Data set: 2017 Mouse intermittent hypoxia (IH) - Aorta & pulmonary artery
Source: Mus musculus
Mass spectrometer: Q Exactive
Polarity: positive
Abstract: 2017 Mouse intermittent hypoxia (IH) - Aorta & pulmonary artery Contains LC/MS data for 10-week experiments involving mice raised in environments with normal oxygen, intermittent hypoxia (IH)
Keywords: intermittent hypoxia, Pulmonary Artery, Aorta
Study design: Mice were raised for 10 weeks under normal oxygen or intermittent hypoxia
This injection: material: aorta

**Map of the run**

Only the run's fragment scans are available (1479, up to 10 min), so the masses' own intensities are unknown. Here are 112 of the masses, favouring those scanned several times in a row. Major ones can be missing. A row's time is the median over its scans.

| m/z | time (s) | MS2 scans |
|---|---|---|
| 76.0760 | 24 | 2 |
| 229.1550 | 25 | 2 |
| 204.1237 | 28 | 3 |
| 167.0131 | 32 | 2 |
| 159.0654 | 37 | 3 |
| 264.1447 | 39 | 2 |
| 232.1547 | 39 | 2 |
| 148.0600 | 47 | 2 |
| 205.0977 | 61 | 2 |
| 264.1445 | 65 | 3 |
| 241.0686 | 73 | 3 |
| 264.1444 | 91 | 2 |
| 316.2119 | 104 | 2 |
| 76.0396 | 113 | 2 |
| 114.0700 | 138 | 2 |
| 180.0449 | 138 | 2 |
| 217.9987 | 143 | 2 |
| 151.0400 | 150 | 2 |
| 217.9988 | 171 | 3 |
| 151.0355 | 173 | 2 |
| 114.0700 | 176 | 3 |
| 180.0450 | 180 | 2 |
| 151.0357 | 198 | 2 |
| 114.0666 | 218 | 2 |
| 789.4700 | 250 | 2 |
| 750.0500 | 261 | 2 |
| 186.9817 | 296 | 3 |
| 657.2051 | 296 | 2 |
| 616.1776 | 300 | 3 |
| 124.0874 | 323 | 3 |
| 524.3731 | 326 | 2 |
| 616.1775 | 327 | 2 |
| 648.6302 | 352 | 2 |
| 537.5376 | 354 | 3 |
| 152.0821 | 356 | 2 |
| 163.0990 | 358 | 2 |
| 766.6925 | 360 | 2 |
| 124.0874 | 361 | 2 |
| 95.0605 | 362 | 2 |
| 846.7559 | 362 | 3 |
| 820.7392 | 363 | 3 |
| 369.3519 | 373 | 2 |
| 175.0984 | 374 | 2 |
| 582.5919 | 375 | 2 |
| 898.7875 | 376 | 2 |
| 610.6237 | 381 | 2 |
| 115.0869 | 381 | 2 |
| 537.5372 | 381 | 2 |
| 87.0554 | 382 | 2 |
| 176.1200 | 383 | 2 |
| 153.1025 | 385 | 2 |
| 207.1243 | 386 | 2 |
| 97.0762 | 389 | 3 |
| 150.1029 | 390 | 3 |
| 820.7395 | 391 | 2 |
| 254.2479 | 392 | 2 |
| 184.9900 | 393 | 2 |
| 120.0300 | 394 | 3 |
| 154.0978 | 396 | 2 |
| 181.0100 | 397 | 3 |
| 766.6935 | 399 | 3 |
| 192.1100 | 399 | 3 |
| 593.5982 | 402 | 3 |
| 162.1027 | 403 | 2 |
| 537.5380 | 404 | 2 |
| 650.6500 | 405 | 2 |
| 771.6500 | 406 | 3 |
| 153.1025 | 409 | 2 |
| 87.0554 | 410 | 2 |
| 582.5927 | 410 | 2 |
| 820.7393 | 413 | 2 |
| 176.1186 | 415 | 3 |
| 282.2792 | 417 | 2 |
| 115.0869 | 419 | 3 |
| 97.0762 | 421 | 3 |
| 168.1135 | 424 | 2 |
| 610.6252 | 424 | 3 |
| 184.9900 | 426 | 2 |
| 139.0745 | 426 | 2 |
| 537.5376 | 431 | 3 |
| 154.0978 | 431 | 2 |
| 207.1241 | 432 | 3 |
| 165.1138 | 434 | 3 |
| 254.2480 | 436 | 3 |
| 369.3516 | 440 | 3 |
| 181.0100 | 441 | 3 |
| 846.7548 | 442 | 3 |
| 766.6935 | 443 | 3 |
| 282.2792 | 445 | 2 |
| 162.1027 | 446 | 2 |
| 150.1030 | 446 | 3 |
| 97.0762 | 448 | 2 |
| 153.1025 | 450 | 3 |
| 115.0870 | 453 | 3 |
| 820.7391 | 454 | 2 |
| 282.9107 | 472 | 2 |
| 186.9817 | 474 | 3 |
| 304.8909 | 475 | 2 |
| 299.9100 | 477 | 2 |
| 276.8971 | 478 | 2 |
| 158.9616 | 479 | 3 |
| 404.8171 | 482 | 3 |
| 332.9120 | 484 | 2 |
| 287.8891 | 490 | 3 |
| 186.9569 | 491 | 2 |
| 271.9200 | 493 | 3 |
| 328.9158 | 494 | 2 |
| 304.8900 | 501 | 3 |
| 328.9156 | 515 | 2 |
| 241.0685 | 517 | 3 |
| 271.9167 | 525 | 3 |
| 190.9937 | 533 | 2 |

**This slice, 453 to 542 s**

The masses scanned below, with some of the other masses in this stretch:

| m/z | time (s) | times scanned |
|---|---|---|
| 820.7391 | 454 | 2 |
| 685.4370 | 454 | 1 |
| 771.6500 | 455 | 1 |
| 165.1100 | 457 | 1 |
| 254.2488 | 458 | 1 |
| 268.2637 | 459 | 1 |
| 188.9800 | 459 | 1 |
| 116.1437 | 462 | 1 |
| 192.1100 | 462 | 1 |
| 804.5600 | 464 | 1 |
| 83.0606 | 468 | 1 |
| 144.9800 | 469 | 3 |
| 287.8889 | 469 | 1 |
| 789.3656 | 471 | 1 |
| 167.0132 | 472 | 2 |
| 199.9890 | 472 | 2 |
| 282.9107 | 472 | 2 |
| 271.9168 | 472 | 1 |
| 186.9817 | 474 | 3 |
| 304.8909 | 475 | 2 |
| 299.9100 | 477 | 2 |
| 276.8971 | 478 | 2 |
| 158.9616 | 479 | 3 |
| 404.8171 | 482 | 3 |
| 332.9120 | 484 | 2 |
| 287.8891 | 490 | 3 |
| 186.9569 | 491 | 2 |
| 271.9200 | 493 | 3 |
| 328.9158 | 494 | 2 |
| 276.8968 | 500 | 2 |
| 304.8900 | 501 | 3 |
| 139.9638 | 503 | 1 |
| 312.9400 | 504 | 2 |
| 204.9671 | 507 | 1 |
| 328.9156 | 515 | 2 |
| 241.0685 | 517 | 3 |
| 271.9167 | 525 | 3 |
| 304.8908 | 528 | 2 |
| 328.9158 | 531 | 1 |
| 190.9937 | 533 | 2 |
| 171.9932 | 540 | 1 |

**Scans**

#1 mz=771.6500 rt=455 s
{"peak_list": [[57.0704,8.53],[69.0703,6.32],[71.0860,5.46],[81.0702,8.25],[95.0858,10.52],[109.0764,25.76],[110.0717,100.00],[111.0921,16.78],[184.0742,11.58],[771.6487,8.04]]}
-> Fragments with one fitting formula: 111.0921 C6H11N2+, 110.0717 C5H8N3+, 109.0764 C6H9N2+, 95.0858 C7H11+, 81.0702 C6H9+, 71.0860 C5H11+, 69.0703 C5H9+, 57.0704 C4H9+. Often a marker: 110.0717 (histidine immonium); isomers are possible.

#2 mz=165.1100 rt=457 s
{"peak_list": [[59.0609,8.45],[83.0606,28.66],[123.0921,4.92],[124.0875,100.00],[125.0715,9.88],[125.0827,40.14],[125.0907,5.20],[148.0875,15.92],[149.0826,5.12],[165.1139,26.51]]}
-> Fragments with one fitting formula: 83.0606 C4H7N2+, 59.0609 C2H7N2+.

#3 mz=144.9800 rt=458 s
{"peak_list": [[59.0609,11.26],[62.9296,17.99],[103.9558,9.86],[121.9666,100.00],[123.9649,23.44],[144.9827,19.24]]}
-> Reads as inorganic or metal-containing ion. A better scan would help confirm this. Estimated probability 0.66.

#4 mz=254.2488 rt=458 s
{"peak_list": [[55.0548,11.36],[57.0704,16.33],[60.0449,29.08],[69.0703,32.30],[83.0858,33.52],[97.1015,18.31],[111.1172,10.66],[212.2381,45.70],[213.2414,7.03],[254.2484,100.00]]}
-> Ion C16H32NO+, likely [M+H]+ of C16H31NO; structure open. Estimated probability 0.81.
Assigned peaks: m/z 254.2484 C16H32NO+ (precursor); m/z 212.2381 C14H30N+ (C2H2O lost); m/z 111.1172 C8H15+; m/z 97.1015 C7H13+; m/z 83.0858 C6H11+; m/z 69.0703 C5H9+; m/z 60.0449 C2H6NO+; m/z 57.0704 C4H9+; m/z 55.0548 C4H7+

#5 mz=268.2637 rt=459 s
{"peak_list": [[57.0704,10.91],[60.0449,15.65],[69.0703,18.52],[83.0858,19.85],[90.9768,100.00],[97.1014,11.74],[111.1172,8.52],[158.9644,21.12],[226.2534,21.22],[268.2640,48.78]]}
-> Best ion formula, uncertain: C17H34NO+.

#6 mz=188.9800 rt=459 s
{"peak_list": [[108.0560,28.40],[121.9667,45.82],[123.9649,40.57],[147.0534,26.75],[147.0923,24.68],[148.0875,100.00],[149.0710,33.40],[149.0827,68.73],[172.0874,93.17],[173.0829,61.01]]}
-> No confident match or formula.

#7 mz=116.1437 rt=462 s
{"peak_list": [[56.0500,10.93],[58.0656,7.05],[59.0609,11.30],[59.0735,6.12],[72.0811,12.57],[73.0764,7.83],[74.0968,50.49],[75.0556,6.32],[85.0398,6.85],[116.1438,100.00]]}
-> Ion C7H18N+, likely [M+H]+ of C7H17N; structure open. Estimated probability 0.90. Class: Organonitrogen compounds.
Assigned peaks: m/z 116.1438 C7H18N+ (precursor); m/z 74.0968 C4H12N+ (C3H6 lost); m/z 72.0811 C4H10N+ (C3H8 lost); m/z 58.0656 C3H8N+ (C4H10 lost)
Structure candidates for C7H17N [M+H]+, most likely first: N,N-diethylpropan-2-amine, CCN(CC)C(C)C (9%); CCCN(CC)CC (6%); something else (85%)

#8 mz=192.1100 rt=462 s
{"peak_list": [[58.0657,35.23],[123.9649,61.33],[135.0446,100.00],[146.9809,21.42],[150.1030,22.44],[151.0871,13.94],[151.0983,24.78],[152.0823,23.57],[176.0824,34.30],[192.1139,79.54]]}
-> Fragments with one fitting formula: 58.0657 C3H8N+.

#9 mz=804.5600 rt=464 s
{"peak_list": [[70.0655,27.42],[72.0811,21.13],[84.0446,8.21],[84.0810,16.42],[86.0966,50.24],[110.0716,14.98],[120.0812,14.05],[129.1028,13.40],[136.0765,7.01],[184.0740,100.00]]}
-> Fragments with one fitting formula: 136.0765 C8H10NO+, 129.1028 C6H13N2O+, 120.0812 C8H10N+, 110.0716 C5H8N3+, 86.0966 C5H12N+, 84.0810 C5H10N+, 84.0446 C4H6NO+, 72.0811 C4H10N+, 70.0655 C4H8N+. Often a marker: 84.0810 (lysine or pipecolate immonium), 70.0655 (proline immonium); isomers are possible.

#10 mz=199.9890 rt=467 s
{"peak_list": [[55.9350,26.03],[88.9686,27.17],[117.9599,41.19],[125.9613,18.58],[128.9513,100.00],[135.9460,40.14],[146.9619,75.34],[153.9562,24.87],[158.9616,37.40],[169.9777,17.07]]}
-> Reads as inorganic or metal-containing ion. Estimated probability 0.80.

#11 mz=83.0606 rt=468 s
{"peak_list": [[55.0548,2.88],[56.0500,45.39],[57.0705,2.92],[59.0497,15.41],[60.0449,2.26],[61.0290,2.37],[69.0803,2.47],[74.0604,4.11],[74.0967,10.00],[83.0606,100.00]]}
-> Tentatively Fomepizole, Cc1cn[nH]c1 (C4H6N2, [M+H]+). Estimated probability 0.62.
Assigned peaks: m/z 83.0606 C4H7N2+ (precursor); m/z 56.0500 C3H6N+ (HCN lost)
Structure candidates for C4H6N2 [M+H]+, most likely first: Fomepizole, Cc1cn[nH]c1 (62%); 4-methylimidazole, Cc1cnc[nH]1 (6%); something else (32%)

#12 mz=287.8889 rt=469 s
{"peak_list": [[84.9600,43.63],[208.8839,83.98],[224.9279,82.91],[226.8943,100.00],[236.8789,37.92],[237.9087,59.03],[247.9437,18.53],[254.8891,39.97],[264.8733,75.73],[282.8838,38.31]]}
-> Reads as inorganic or metal-containing ion. Estimated probability 0.80.

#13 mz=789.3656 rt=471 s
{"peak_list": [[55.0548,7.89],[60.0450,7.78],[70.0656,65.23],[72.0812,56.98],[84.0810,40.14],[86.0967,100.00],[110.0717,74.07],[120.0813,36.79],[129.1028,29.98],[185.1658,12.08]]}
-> Fragments with one fitting formula: 129.1028 C6H13N2O+, 120.0813 C8H10N+, 110.0717 C5H8N3+, 86.0967 C5H12N+, 84.0810 C5H10N+, 72.0812 C4H10N+, 70.0656 C4H8N+, 60.0450 C2H6NO+, 55.0548 C4H7+. Often a marker: 120.0813 (phenylalanine immonium), 110.0717 (histidine immonium), 84.0810 (lysine or pipecolate immonium); isomers are possible.

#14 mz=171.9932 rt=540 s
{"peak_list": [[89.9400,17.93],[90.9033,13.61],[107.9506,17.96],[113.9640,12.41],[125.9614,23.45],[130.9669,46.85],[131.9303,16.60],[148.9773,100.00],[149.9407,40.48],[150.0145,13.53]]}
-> Reads as inorganic or metal-containing ion. Estimated probability 0.80.

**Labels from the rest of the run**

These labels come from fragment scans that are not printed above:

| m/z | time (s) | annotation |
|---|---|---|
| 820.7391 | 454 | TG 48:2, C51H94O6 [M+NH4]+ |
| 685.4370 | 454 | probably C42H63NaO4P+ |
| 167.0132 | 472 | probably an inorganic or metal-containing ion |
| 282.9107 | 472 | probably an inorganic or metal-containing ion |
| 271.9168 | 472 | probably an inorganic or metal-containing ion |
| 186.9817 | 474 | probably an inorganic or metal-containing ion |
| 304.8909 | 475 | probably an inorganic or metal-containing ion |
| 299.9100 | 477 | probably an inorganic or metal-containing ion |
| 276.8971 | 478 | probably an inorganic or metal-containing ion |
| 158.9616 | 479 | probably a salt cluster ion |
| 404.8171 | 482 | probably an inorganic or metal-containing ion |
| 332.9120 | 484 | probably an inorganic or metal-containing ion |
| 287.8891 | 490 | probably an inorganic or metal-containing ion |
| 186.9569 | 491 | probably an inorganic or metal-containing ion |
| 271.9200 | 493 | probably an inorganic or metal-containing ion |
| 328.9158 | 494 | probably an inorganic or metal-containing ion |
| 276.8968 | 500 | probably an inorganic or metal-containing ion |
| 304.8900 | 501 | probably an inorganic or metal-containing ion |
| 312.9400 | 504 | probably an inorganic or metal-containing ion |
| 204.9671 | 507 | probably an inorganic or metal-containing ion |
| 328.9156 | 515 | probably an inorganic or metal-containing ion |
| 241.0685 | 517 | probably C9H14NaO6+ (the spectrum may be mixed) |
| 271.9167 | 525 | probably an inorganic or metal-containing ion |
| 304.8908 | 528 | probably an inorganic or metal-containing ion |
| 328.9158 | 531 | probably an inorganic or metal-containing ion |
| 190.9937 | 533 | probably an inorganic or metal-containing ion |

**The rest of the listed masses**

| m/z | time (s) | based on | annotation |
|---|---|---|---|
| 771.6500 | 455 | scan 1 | no label |
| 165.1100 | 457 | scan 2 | no label |
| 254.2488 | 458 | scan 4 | probably C16H31NO [M+H]+ |
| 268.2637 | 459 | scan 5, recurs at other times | tentatively C17H34NO+ (perhaps background, or a peak's tail) |
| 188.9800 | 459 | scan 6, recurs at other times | no label (perhaps background, or a peak's tail) |
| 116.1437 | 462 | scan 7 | probably C7H17N [M+H]+ |
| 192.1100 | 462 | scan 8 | no label |
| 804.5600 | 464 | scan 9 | no label |
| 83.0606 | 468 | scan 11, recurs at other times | tentatively Fomepizole, C4H6N2 [M+H]+ (perhaps background, or a peak's tail) |
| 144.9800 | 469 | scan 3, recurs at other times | probably an inorganic or metal-containing ion (perhaps background, or a peak's tail) |
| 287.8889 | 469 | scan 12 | probably an inorganic or metal-containing ion |
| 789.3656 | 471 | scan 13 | no label |
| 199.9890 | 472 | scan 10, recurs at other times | probably an inorganic or metal-containing ion (perhaps background, or a peak's tail) |
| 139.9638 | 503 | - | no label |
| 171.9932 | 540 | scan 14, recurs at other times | probably an inorganic or metal-containing ion (perhaps background, or a peak's tail) |